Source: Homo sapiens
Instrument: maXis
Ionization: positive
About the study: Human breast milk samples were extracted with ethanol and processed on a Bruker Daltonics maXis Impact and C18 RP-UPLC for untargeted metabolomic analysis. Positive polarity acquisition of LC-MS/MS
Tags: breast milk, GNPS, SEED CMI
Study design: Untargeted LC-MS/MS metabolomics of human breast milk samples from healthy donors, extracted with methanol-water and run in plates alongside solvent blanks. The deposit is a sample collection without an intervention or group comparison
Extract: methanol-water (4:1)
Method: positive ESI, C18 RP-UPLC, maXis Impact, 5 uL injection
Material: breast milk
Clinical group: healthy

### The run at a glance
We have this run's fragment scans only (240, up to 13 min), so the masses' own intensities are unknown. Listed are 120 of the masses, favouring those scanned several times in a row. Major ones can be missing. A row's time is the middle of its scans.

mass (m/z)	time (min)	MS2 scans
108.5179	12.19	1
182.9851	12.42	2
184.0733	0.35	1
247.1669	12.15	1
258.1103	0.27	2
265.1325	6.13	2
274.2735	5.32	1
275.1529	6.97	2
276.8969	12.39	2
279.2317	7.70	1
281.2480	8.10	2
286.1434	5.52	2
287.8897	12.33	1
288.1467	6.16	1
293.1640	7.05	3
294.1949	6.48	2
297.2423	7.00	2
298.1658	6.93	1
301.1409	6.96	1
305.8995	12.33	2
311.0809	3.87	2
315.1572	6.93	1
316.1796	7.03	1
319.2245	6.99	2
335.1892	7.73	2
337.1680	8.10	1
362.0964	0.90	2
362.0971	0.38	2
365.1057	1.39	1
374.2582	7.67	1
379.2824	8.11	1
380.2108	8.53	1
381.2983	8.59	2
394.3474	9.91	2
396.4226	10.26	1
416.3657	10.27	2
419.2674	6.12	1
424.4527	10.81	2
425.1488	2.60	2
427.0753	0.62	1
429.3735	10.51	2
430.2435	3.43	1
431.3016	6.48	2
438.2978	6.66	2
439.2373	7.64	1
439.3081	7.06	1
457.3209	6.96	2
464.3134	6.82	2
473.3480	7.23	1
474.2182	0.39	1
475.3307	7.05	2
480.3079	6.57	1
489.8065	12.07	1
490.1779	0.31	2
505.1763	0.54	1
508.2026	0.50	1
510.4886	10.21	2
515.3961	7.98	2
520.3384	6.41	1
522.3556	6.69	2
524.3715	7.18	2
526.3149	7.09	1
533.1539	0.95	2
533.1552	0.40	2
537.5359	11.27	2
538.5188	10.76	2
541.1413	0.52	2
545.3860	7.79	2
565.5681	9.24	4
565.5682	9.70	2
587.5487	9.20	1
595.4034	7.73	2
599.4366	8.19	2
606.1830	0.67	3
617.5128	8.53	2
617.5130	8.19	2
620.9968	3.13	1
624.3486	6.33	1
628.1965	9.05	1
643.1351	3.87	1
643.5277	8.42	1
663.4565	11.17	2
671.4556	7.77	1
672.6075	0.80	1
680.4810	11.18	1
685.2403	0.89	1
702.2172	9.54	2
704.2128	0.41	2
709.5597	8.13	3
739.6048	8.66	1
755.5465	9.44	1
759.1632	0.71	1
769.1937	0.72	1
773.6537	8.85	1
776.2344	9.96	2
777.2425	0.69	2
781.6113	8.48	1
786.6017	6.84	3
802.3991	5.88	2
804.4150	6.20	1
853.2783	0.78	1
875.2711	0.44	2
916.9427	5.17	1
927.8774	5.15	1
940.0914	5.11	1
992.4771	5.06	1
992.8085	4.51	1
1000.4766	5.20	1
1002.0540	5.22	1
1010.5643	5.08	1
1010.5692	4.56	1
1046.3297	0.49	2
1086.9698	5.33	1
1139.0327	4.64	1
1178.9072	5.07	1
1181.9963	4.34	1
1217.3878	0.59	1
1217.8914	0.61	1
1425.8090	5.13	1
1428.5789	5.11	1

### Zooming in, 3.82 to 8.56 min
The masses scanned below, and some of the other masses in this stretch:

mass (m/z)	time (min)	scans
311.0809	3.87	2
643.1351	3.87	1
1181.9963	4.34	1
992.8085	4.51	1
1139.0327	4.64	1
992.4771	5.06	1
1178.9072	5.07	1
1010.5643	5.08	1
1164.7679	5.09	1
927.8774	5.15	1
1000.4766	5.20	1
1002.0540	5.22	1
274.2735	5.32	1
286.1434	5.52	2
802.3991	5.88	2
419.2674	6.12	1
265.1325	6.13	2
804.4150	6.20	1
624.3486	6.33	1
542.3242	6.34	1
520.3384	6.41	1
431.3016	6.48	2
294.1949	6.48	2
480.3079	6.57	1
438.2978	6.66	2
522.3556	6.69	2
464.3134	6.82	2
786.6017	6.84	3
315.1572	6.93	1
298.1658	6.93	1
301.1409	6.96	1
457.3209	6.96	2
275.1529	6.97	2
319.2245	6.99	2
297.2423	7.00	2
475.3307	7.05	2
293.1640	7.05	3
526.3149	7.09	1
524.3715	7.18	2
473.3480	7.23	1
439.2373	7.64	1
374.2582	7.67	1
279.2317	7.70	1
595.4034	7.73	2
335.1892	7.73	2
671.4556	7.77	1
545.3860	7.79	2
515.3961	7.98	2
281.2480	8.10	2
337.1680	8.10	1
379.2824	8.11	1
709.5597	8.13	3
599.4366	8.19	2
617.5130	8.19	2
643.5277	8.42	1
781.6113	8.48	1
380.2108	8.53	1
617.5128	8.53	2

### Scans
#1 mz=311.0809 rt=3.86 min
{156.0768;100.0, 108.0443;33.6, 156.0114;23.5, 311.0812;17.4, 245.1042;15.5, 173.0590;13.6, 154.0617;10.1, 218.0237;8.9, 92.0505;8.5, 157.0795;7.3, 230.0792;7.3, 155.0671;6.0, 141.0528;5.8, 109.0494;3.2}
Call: Likely Sulfadimethoxine, COc1cc(NS(=O)(=O)c2ccc(N)cc2)nc(OC)n1 (C12H14N4O4S, [M+H]+). Likely class: Benzene and substituted derivatives.
Peak formulas, by exact mass: 311.0812 C12H15N4O4S+ (precursor) | 245.1042 C12H13N4O2+ | 218.0237 C6H8N3O4S+ from *S(=O)(=O)Nc1cc(OC)nc(OC)n1 | 156.0768 C6H10N3O2+ from *Nc1cc(OC)nc(OC)n1 | 156.0114 C6H6NO2S+ from *S(=O)(=O)c1ccc(N)cc1 | 154.0617 C6H8N3O2+ from *Nc1cc(OC)nc(OC)n1 | 108.0443 C6H6NO+
Chance of each structure for C12H14N4O4S [M+H]+: Sulfadimethoxine, COc1cc(NS(=O)(=O)c2ccc(N)cc2)nc(OC)n1 79% | sulphamoprine, COc1cc(OC)nc(NS(=O)(=O)c2ccc(N)cc2)n1 9% | Sulfadoxine, COc1ncnc(NS(=O)(=O)c2ccc(N)cc2)c1OC 5% | not listed 7%

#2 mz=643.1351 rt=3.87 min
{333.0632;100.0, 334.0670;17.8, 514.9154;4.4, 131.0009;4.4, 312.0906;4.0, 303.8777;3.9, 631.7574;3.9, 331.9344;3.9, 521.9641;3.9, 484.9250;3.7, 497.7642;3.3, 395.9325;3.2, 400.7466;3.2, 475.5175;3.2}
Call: Appears at about the same time as scan 1, and together they fit one molecule, C12H14N4O4S, as [M+H]+ there and [2M+Na]+ here. That would make the ion C24H28N8NaO8S2+.

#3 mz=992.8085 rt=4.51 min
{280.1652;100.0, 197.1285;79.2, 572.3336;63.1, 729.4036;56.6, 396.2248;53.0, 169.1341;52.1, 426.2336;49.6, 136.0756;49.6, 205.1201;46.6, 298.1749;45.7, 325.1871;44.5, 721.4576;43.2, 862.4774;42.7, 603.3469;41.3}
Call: Low-mass fragments fit 169.1341 C9H17N2O+. Formula: undetermined. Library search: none.

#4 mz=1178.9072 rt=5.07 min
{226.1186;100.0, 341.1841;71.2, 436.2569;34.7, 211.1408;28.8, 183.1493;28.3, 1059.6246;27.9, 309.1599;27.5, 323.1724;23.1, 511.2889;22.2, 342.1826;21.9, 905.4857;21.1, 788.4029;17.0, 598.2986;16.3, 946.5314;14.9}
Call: Formula: undetermined. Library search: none.

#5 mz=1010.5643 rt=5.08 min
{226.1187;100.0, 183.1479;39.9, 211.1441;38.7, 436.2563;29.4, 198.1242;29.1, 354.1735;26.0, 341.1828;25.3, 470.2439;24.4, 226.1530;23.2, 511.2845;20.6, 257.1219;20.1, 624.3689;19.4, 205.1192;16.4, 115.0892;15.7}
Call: Formula: undetermined. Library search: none.

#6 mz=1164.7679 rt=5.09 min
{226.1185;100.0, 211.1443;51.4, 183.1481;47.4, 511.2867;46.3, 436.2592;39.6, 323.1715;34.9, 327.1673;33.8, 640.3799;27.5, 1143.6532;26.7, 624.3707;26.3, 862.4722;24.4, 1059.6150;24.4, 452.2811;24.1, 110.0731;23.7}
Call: C56H102N13O13+; most likely C56H98N12O13 as [M+NH4]+. No structure assigned. A better scan would help confirm this.
Peak formulas, by exact mass: 862.4722 C34H64N13O13+ | 436.2592 C26H34N3O3+ | 226.1185 C10H16N3O3+ | 211.1443 C11H19N2O2+

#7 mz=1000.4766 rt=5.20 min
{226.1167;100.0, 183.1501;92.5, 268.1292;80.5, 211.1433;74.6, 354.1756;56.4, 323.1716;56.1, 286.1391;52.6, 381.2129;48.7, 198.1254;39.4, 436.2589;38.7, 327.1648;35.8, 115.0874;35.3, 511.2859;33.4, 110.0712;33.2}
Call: Low-mass fragments fit 115.0874 C5H11N2O+, 110.0712 C5H8N3+. Commonly read as 110.0712 (histidine immonium), though other structures fit. Formula: undetermined. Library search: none.

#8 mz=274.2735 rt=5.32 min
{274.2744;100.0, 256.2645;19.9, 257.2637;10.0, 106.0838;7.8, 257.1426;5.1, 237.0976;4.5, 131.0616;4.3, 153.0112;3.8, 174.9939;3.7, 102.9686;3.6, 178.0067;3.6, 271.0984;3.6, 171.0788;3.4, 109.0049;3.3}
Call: Best ion formula, uncertain: C16H36NO2+.

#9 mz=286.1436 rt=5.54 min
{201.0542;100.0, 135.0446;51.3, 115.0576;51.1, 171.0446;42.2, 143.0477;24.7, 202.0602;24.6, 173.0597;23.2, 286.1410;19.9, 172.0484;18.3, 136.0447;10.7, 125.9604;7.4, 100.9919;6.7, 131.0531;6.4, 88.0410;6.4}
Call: Composition C17H20NO3+; not identified further. Likely class: Benzodioxoles. A better scan would help confirm this.
Peak formulas, by exact mass: 286.1410 C17H20NO3+ (precursor) | 201.0542 C12H9O3+ | 173.0597 C11H9O2+ | 171.0446 C11H7O2+ | 135.0446 C8H7O2+

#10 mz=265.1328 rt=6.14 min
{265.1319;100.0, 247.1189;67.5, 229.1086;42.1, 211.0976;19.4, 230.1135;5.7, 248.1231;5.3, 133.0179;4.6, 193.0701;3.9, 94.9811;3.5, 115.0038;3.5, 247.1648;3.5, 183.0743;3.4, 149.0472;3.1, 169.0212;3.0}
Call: Best ion formula, uncertain: C17H17N2O+. A better scan would help confirm this.

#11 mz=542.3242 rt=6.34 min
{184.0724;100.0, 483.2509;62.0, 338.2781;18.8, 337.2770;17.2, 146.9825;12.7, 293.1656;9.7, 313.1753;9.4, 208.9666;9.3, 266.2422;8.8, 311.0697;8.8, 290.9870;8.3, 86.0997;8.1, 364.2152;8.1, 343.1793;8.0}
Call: Tentatively the lipid LPC 20:5 (C28H48NO7P, [M+H]+).
Peak formulas, by exact mass: 483.2509 C25H40O7P+ | 337.2770 C24H35N+• | 184.0724 C5H15NO4P+

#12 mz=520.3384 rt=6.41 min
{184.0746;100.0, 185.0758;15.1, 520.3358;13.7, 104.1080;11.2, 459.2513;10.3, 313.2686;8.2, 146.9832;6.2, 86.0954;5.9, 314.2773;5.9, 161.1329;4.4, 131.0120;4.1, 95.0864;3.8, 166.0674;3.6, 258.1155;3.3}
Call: Composition C26H51NO7P+; not identified further. A better scan would help confirm this.

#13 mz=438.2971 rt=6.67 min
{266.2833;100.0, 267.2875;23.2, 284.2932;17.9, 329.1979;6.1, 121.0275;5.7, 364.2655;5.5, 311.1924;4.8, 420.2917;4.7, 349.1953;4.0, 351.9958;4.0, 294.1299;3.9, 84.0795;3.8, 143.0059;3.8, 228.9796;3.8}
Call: Probably LPE O-16:1, C21H44NO6P, as [M+H]+. A better scan would help confirm this.
Peak formulas, by exact mass: 284.2932 C18H38NO+ | 266.2833 C18H36N+ | 121.0275 C7H5O2+

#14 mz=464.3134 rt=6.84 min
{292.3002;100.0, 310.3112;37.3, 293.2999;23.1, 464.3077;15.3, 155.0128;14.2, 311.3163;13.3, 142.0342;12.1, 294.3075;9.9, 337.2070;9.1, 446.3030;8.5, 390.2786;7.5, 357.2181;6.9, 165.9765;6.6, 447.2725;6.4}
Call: Tentatively the lipid LPE O-18:2 (C23H46NO6P, [M+H]+).
Peak formulas, by exact mass: 446.3030 C23H45NO5P+ | 390.2786 C20H41NO4P+ | 310.3112 C20H40NO+ | 292.3002 C20H38N+

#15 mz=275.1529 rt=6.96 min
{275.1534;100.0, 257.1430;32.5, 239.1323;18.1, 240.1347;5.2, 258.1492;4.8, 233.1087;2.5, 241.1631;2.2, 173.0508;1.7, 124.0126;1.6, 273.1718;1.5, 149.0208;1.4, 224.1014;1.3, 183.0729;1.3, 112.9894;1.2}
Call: Precursor loses H2O to 257.1430, 2 H2O to 239.1323. Formula: undetermined. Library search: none.

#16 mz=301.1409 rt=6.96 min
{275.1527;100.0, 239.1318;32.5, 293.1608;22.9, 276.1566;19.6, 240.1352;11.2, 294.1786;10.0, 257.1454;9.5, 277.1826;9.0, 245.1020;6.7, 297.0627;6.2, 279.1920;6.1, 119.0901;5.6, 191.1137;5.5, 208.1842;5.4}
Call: Composition C16H22NaO4+; not identified further. This ion alone may not settle the call. Some main peaks are unassigned, so the spectrum may be mixed.

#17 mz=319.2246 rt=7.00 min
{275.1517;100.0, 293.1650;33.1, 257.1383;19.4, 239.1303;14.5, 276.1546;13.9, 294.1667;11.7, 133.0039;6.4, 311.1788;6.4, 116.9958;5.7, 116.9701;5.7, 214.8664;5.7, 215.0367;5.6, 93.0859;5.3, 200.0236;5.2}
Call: Best ion formula, uncertain: C18H32NaO3+. This ion alone may not settle the call. Some main peaks are unassigned, so the spectrum may be mixed.

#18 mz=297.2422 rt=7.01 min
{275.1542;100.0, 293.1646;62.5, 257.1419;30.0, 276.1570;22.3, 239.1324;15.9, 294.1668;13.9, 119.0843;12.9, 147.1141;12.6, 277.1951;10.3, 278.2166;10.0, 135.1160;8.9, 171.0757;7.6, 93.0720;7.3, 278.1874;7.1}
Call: Best ion formula, uncertain: C18H33O3+. A better scan would help confirm this. Some main peaks are unassigned, so the spectrum may be mixed.

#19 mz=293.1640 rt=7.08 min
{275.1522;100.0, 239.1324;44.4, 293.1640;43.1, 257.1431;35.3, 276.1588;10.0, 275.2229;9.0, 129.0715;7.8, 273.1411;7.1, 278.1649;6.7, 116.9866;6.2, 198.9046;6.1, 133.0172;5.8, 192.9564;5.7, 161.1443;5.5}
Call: Precursor loses 2 H2O to 257.1431, 3 H2O to 239.1324. Formula: undetermined. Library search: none.

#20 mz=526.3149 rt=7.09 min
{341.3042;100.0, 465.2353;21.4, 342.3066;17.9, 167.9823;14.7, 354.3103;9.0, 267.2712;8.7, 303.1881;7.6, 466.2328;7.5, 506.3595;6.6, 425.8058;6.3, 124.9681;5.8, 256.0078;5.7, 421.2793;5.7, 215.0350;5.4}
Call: Best ion formula, uncertain: C24H49NO9P+. Likely class: Glycerophospholipids.
Peak formulas, by exact mass: 341.3042 C21H41O3+ | 215.0350 C12H7O4+

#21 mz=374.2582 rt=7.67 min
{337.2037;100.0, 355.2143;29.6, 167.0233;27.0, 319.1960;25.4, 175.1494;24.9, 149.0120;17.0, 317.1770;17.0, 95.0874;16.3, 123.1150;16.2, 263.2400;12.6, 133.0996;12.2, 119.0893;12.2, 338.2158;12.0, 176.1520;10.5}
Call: Formula: undetermined. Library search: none.

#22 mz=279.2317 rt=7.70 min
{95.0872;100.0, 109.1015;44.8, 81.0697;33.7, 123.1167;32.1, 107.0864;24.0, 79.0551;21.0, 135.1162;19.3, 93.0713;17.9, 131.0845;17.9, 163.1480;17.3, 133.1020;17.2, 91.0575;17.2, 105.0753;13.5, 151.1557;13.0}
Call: Composition C18H31O2+; not identified further. A better scan would help confirm this.

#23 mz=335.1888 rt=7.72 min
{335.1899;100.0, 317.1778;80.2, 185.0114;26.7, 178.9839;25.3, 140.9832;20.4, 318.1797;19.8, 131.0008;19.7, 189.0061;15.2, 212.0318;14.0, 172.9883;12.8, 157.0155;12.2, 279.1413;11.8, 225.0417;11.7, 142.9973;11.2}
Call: Precursor loses H2O to 317.1778. Formula: undetermined. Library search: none.

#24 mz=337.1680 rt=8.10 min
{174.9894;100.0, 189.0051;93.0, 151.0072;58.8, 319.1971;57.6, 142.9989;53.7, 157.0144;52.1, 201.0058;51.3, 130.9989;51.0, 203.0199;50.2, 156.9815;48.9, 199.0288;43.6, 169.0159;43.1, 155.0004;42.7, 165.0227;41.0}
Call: Likely metal adduct ion. A better scan would help confirm this.

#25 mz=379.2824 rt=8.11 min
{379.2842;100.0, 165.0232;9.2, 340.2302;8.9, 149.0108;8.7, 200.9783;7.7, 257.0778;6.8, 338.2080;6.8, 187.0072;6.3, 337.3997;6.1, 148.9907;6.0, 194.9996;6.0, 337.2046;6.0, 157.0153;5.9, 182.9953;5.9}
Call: Composition C21H40NaO4+; not identified further. This ion alone may not settle the call.

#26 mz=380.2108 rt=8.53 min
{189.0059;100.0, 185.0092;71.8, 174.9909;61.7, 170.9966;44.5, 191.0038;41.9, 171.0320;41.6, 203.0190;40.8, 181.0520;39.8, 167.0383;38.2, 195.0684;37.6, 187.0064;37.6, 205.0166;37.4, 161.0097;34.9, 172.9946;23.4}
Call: Likely metal adduct ion.

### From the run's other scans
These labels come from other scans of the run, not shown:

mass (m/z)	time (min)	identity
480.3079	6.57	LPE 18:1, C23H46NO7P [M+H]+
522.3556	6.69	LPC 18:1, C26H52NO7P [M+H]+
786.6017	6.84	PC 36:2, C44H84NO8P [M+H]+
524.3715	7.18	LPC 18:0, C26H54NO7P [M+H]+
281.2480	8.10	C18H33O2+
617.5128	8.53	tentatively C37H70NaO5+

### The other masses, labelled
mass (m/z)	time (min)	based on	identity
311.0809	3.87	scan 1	likely Sulfadimethoxine, C12H14N4O4S [M+H]+, often an added standard
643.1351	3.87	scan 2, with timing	probably [2M+Na]+ of the molecule that gives 311.0809 (likely Sulfadimethoxine), often an added standard
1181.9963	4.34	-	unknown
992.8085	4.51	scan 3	unknown
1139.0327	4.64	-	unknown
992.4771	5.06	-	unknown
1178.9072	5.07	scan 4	unknown
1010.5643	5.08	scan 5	unknown
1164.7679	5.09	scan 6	probably C56H98N12O13 [M+NH4]+
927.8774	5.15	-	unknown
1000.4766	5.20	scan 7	unknown
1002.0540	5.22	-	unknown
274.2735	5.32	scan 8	tentatively C16H36NO2+
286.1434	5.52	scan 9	probably C17H20NO3+
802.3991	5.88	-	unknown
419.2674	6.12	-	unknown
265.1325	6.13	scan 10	tentatively C17H17N2O+
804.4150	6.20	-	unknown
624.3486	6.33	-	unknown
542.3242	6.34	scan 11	tentatively LPC 20:5, C28H48NO7P [M+H]+
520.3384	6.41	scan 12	probably C26H51NO7P+
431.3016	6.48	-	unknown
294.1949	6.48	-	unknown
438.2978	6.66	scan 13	likely LPE O-16:1, C21H44NO6P [M+H]+
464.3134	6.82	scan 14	tentatively LPE O-18:2, C23H46NO6P [M+H]+
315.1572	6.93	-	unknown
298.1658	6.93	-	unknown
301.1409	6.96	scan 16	probably C16H22NaO4+ (the spectrum may be mixed)
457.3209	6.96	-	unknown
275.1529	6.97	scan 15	unknown
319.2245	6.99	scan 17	tentatively C18H32NaO3+ (the spectrum may be mixed)
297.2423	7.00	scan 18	tentatively C18H33O3+ (the spectrum may be mixed)
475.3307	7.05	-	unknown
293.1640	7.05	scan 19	unknown
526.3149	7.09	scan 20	tentatively C24H49NO9P+
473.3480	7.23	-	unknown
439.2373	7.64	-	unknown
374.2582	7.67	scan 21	unknown
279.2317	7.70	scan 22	probably C18H31O2+
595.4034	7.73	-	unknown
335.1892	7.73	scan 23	unknown
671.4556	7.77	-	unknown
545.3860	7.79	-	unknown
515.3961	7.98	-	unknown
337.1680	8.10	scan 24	probably a metal adduct ion
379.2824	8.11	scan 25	probably C21H40NaO4+
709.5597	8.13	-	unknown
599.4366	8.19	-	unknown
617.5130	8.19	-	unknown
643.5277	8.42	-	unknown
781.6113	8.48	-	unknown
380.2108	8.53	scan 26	probably a metal adduct ion

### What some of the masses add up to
- At 3.87 min, 2 masses probably come from one molecule, likely Sulfadimethoxine (C12H14N4O4S), often an added standard: 311.0809 [M+H]+ and 643.1351 [2M+Na]+.